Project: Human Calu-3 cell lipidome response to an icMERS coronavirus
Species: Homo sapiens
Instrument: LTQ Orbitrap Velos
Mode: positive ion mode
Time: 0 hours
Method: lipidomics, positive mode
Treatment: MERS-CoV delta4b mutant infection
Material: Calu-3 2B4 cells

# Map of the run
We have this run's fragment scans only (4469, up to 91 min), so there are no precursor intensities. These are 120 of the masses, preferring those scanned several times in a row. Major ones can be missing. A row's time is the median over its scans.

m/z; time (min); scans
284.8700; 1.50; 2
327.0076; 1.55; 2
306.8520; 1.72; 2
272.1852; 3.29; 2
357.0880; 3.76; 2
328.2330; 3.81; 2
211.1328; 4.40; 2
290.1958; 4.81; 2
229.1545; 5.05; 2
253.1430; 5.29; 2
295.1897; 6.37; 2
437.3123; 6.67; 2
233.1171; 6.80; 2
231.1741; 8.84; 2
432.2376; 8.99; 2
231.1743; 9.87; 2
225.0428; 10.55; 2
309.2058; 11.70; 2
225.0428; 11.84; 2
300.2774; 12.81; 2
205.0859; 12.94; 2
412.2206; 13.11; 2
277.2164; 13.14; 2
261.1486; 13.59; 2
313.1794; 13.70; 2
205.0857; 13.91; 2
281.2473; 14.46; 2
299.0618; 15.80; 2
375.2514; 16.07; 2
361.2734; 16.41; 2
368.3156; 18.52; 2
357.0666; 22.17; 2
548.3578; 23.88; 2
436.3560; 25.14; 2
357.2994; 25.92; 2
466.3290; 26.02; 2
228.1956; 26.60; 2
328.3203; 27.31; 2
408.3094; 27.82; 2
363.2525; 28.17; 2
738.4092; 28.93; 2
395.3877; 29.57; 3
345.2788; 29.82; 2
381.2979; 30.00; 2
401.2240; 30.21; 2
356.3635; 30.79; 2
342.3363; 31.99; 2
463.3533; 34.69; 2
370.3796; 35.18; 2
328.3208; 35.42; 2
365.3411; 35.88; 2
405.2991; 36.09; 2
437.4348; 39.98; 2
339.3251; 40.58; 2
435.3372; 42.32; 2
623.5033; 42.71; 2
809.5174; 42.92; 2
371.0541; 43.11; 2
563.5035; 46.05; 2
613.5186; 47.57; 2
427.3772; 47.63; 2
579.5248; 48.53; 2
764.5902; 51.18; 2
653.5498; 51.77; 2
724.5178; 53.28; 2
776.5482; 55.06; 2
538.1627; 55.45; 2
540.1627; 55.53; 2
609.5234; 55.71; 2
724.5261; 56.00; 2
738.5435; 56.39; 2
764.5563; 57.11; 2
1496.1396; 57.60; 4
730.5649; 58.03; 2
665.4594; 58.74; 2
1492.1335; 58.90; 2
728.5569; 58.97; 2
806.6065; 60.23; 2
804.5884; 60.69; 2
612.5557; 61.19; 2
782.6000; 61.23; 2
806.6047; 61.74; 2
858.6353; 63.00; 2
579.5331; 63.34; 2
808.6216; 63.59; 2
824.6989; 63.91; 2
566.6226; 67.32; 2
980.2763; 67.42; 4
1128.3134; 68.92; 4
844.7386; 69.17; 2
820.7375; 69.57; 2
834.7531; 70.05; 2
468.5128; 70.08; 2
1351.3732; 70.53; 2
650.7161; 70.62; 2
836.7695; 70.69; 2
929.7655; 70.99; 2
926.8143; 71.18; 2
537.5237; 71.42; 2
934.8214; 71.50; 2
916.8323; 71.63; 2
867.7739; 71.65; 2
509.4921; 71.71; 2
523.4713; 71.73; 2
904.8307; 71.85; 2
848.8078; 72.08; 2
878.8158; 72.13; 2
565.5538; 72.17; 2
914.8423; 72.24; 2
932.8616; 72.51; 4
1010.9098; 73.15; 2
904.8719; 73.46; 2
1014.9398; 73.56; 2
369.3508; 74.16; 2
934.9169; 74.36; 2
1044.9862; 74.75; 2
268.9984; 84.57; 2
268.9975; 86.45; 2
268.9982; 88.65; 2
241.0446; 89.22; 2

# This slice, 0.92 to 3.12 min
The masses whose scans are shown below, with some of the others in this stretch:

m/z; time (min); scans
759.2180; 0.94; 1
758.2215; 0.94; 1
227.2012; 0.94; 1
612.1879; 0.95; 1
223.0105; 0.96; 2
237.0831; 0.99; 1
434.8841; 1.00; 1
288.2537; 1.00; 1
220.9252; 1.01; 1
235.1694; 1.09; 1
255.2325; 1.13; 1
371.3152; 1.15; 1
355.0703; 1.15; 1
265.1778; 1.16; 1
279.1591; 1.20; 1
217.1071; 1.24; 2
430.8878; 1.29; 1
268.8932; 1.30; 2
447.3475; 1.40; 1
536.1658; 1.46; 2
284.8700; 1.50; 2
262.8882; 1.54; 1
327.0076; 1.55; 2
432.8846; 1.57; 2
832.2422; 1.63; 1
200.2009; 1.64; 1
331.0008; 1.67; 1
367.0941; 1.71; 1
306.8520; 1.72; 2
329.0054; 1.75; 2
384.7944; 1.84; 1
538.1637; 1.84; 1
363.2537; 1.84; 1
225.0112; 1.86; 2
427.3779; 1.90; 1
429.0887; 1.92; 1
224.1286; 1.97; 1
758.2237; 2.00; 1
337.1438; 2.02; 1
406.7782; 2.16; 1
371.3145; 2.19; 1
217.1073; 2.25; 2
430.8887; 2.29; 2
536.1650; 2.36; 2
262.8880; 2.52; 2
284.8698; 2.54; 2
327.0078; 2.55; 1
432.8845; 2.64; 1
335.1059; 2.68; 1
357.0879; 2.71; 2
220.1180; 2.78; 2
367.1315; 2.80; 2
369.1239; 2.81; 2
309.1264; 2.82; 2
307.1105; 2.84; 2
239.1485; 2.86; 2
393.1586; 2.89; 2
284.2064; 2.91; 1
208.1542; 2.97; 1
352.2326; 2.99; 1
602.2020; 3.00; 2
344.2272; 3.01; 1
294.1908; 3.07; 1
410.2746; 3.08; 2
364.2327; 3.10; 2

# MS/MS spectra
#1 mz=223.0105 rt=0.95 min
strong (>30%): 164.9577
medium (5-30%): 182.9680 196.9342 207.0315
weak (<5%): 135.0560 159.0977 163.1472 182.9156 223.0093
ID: Reads as inorganic or metal-containing ion. A better scan would help confirm this.

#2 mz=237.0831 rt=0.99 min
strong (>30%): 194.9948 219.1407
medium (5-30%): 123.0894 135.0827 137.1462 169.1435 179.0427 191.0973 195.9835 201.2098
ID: Reads as inorganic or metal-containing ion. A better scan would help confirm this.

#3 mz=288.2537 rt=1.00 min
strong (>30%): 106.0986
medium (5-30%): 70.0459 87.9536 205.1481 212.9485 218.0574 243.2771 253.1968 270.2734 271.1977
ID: Tentative composition C16H34NO3+. A better scan would help confirm this. Some main peaks are unassigned, so the spectrum may be mixed.

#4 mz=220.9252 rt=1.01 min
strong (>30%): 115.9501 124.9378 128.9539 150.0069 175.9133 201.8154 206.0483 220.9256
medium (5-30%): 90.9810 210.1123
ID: Reads as inorganic or metal-containing ion.

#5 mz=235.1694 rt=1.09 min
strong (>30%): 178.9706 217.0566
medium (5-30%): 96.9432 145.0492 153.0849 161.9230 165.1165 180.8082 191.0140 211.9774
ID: Tentative composition C15H23O2+. A better scan would help confirm this. Some main peaks are unassigned, so the spectrum may be mixed.

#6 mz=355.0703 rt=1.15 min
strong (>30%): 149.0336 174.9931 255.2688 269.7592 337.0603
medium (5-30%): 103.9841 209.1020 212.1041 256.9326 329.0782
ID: Reads as siloxane background ion. A better scan would help confirm this.

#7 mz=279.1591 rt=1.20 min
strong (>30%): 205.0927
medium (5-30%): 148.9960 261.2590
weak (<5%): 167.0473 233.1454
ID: The ion is C16H23O4+. A better scan would help confirm this. Some main peaks are unassigned, so the spectrum may be mixed.

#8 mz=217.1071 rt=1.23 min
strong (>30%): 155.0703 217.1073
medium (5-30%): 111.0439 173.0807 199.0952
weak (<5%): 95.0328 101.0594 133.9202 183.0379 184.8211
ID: Tentative composition C10H17O5+. This spectrum alone may not be enough to confirm it.
Ranked candidates:
bis(2-hydroxyethyl) hexanedioate, O=C(CCCCC(=O)OCCO)OCCO as [M+H-H2O]+ (9%)
Lactone G (AA-DEG), O=C1CCCCC(=O)OCCOCCO1 as [M+H]+ (9%)
6-[2-(2-hydroxyethoxy)ethoxy]-6-oxohexanoic acid, O=C(O)CCCCC(=O)OCCOCCO as [M+H-H2O]+ (6%)
not listed (76%)
Assigned peaks:
217.1073 = C10H17O5+ (precursor)
173.0807 = C8H13O4+ loss of C2H4O
155.0703 = C8H11O3+ loss of C2H6O2
111.0439 = C6H7O2+ loss of C4H10O3
101.0594 = C5H9O2+ loss of C5H8O3

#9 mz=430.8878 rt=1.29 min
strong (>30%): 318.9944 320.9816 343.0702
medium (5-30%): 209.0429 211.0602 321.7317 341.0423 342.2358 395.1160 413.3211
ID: Reads as inorganic or metal-containing ion. A better scan would help confirm this.

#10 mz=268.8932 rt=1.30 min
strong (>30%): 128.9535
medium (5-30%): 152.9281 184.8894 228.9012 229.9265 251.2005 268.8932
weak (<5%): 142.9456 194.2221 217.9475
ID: Reads as inorganic or metal-containing ion.

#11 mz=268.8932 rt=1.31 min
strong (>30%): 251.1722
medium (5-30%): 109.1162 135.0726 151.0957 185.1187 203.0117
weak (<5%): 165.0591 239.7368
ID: Reads as inorganic or metal-containing ion. A better scan would help confirm this.

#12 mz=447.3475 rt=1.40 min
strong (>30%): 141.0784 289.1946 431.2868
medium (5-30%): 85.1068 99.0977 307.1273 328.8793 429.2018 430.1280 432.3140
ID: Tentative composition C28H47O4+. A better scan would help confirm this. Some main peaks are unassigned, so the spectrum may be mixed.

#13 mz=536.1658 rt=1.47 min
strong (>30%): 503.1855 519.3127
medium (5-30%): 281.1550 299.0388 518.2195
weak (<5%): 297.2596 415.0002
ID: Reads as siloxane background ion. A better scan would help confirm this.

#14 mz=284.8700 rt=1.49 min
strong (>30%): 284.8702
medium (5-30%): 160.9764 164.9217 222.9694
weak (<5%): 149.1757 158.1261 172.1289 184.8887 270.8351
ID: Reads as inorganic or metal-containing ion.

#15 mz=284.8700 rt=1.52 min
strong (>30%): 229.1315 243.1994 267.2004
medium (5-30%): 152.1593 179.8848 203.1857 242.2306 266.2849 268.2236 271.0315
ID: Reads as inorganic or metal-containing ion. A better scan would help confirm this.

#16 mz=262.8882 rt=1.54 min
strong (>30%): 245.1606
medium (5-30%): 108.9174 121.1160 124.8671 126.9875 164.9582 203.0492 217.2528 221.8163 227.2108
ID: Reads as inorganic or metal-containing ion. A better scan would help confirm this.

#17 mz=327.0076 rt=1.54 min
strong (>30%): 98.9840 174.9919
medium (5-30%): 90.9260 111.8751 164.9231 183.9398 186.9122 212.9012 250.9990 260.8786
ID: Tentative composition C9H19Cl3O4P+. Class: Organic phosphoric acids and derivatives.
Ranked candidates for C9H18Cl3O4P [M+H]+:
Tris(1-chloro-2-propyl)phosphate, CC(CCl)OP(=O)(OC(C)CCl)OC(C)CCl (20%)
not listed (80%)
Assigned peaks:
250.9990 = C6H14Cl2O4P+ loss of C3H5Cl

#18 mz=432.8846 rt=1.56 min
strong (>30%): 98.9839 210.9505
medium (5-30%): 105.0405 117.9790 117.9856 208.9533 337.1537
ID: Reads as inorganic or metal-containing ion.

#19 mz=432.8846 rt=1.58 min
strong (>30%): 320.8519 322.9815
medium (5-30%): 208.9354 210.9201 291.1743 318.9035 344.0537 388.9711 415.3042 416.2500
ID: Reads as inorganic or metal-containing ion. A better scan would help confirm this.

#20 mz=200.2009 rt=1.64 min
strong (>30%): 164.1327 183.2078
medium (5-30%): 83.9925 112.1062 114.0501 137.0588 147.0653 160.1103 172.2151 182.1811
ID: Tentative composition C12H26NO+. Some main peaks are unassigned, so the spectrum may be mixed.

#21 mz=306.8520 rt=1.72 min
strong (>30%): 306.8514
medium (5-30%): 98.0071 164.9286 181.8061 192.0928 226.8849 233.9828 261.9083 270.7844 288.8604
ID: Reads as inorganic or metal-containing ion. A better scan would help confirm this.

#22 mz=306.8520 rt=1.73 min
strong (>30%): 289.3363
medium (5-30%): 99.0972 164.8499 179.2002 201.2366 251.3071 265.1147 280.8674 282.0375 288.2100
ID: Reads as inorganic or metal-containing ion. A better scan would help confirm this.

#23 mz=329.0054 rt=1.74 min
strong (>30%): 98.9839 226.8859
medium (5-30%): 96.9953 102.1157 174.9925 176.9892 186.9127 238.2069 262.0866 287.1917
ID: Reads as inorganic or metal-containing ion.

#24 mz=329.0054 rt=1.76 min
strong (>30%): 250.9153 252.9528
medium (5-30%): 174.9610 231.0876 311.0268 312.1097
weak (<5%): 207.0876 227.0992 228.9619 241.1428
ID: Reads as inorganic or metal-containing ion. A better scan would help confirm this.

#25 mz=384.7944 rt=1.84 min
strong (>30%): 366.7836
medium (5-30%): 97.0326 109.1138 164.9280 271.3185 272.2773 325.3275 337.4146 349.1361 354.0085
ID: Losses from the precursor: H2O to 366.7836.

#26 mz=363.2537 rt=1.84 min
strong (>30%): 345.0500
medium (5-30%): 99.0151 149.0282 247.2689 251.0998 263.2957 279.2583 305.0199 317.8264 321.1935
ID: Tentative composition C22H35O4+. A better scan would help confirm this. Some main peaks are unassigned, so the spectrum may be mixed.

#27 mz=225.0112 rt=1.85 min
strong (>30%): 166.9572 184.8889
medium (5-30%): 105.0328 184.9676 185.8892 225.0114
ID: Reads as inorganic or metal-containing ion.

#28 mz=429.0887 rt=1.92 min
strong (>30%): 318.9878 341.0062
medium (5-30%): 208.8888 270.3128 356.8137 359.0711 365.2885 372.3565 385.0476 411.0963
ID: Reads as siloxane background ion. A better scan would help confirm this.

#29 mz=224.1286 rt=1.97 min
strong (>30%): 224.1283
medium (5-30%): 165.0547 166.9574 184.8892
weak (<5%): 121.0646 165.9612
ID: Losses from the precursor: C3H9N to 165.0547. Small ions: 121.0646 C8H9O+.

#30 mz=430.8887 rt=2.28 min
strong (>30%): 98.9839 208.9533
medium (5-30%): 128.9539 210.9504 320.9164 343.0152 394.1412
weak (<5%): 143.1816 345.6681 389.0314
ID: Reads as inorganic or metal-containing ion.

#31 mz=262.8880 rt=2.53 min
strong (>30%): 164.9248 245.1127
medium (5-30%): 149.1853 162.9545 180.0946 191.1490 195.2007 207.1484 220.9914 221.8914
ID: Reads as inorganic or metal-containing ion. A better scan would help confirm this.

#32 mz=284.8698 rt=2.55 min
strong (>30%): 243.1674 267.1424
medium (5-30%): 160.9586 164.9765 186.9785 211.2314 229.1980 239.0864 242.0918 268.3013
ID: Reads as inorganic or metal-containing ion. A better scan would help confirm this.

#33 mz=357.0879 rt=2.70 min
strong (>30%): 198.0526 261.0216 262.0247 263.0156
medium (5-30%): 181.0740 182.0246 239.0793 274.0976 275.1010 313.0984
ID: The ion is C16H18N2NaO4S+.

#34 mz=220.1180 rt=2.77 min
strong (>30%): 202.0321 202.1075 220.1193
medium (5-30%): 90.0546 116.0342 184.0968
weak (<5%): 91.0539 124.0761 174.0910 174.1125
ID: Tentatively pantothenic acid, CC(C)(CO)C(O)C(=O)NCCC(=O)O (C9H17NO5, [M+H]+).
Ranked candidates for C9H17NO5 [M+H]+:
pantothenic acid, CC(C)(CO)C(O)C(=O)NCCC(=O)O (52%)
not listed (48%)
Assigned peaks:
220.1193 = C9H18NO5+ (precursor)
202.1075 = C9H16NO4+ loss of H2O
184.0968 = C9H14NO3+ loss of 2 H2O
174.1125 = C8H16NO3+ loss of CH2O2
124.0761 = C7H10NO+
116.0342 = C4H6NO3+ loss of C5H12O2
91.0539 = C7H7+
90.0546 = C3H8NO2+ loss of C6H10O3

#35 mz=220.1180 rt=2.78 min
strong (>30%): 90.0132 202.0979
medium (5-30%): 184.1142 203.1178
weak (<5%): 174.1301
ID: The ion is C9H18NO5+. A better scan would help confirm this. Some main peaks are unassigned, so the spectrum may be mixed.

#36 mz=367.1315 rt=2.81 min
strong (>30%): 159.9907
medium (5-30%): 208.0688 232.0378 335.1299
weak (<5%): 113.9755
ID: The ion is C17H23N2O5S+. A better scan would help confirm this. Some main peaks are unassigned, so the spectrum may be mixed.

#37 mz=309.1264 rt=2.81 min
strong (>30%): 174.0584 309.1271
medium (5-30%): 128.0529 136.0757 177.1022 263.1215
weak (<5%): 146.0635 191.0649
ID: Likely benzylpenilloic acid, CC1(C)SC(CNC(=O)Cc2ccccc2)NC1C(=O)O (C15H20N2O3S, [M+H]+).
Ranked candidates for C15H20N2O3S [M+H]+:
benzylpenilloic acid, CC1(C)SC(CNC(=O)Cc2ccccc2)NC1C(=O)O (78%)
not listed (22%)
Assigned peaks:
309.1271 = C15H21N2O3S+ (precursor)
263.1215 = C14H19N2OS+ loss of CH2O2
177.1022 = C10H13N2O+ loss of C5H8O2S
174.0584 = C7H12NO2S+ from *CC1NC(C(=O)O)C(C)(C)S1
146.0635 = C6H12NOS+ loss of C9H9NO2
136.0757 = C8H10NO+ from *NC(=O)Cc1ccccc1
128.0529 = C6H10NS+ loss of C9H11NO3

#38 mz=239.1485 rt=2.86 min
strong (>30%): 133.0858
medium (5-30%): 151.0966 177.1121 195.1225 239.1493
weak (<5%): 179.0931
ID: Tentatively pentaethylene glycol, OCCOCCOCCOCCOCCO (C10H22O6, [M+H]+).
Ranked candidates for C10H22O6 [M+H]+:
pentaethylene glycol, OCCOCCOCCOCCOCCO (68%)
not listed (32%)
Assigned peaks:
239.1493 = C10H23O6+ (precursor)
195.1225 = C8H19O5+ loss of C2H4O
177.1121 = C8H17O4+ loss of C2H6O2
151.0966 = C6H15O4+ loss of C4H8O2
133.0858 = C6H13O3+ loss of C4H10O3

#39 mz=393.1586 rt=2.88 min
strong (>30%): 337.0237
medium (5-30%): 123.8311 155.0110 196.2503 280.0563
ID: Tentative composition C18H25N4O4S+. This ion alone may not settle the call.

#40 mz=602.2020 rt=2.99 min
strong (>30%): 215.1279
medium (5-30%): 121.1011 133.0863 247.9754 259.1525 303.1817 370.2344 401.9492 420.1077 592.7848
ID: Small ions: 133.0863 C6H13O3+, 121.1011 C9H13+.

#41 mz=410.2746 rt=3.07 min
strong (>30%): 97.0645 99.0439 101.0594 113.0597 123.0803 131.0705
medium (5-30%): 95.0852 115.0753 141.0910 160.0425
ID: Ion C19H40NO8+, likely [M+NH4]+ of C19H36O8; structure open.
Assigned peaks:
141.0910 = C8H13O2+
131.0705 = C6H11O3+
123.0803 = C8H11O+
115.0753 = C6H11O2+
113.0597 = C6H9O2+
101.0594 = C5H9O2+
99.0439 = C5H7O2+
97.0645 = C6H9O+
95.0852 = C7H11+

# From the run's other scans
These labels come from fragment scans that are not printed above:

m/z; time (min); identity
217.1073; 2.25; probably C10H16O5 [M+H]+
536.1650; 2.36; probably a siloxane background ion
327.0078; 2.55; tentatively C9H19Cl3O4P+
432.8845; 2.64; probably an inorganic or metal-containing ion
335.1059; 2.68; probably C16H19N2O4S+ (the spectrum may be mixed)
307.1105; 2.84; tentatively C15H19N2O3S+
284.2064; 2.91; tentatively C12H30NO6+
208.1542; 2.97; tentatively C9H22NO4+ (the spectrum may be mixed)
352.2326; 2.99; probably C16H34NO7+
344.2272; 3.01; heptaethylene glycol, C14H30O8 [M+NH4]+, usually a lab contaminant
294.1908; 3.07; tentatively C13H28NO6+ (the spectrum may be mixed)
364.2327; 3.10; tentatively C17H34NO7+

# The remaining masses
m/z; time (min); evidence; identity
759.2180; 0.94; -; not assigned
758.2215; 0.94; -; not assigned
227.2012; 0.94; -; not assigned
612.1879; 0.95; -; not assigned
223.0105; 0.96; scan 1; probably an inorganic or metal-containing ion
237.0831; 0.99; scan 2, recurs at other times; probably an inorganic or metal-containing ion (perhaps background, or a peak's tail)
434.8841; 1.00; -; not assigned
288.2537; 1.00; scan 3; tentatively C16H34NO3+ (the spectrum may be mixed)
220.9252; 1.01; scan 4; probably an inorganic or metal-containing ion
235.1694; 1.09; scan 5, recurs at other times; tentatively C15H23O2+ (the spectrum may be mixed) (perhaps background, or a peak's tail)
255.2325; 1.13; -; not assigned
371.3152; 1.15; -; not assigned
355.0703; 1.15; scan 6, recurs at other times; probably a siloxane background ion (perhaps background, or a peak's tail)
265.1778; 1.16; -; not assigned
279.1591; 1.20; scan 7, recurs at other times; probably C16H23O4+ (the spectrum may be mixed) (perhaps background, or a peak's tail)
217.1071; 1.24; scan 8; tentatively C10H17O5+
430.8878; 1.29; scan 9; probably an inorganic or metal-containing ion
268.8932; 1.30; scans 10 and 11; probably an inorganic or metal-containing ion
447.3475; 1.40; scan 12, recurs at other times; tentatively C28H47O4+ (the spectrum may be mixed) (perhaps background, or a peak's tail)
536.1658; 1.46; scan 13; probably a siloxane background ion
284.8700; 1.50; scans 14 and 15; probably an inorganic or metal-containing ion
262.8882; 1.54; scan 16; probably an inorganic or metal-containing ion
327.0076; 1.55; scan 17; tentatively C9H19Cl3O4P+
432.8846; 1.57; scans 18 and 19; probably an inorganic or metal-containing ion
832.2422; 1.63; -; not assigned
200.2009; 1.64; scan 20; tentatively C12H26NO+ (the spectrum may be mixed)
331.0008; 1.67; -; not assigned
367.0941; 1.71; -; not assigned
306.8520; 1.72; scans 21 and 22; probably an inorganic or metal-containing ion
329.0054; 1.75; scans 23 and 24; probably an inorganic or metal-containing ion
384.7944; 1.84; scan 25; not assigned
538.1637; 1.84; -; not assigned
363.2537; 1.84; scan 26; tentatively C22H35O4+ (the spectrum may be mixed)
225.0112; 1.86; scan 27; probably an inorganic or metal-containing ion
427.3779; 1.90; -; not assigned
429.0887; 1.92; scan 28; probably a siloxane background ion
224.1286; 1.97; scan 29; not assigned
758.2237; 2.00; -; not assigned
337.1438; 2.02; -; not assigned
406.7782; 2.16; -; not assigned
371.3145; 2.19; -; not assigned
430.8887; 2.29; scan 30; probably an inorganic or metal-containing ion
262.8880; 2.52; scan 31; probably an inorganic or metal-containing ion
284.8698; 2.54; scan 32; probably an inorganic or metal-containing ion
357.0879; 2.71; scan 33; probably C16H18N2NaO4S+
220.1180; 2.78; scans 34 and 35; tentatively pantothenic acid, C9H17NO5 [M+H]+
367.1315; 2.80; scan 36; probably C17H23N2O5S+ (the spectrum may be mixed)
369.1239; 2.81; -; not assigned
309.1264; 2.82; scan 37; likely benzylpenilloic acid, C15H20N2O3S [M+H]+
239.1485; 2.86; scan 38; tentatively pentaethylene glycol, C10H22O6 [M+H]+, usually a lab contaminant
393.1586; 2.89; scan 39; tentatively C18H25N4O4S+
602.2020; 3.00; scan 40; not assigned
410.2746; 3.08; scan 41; probably C19H36O8 [M+NH4]+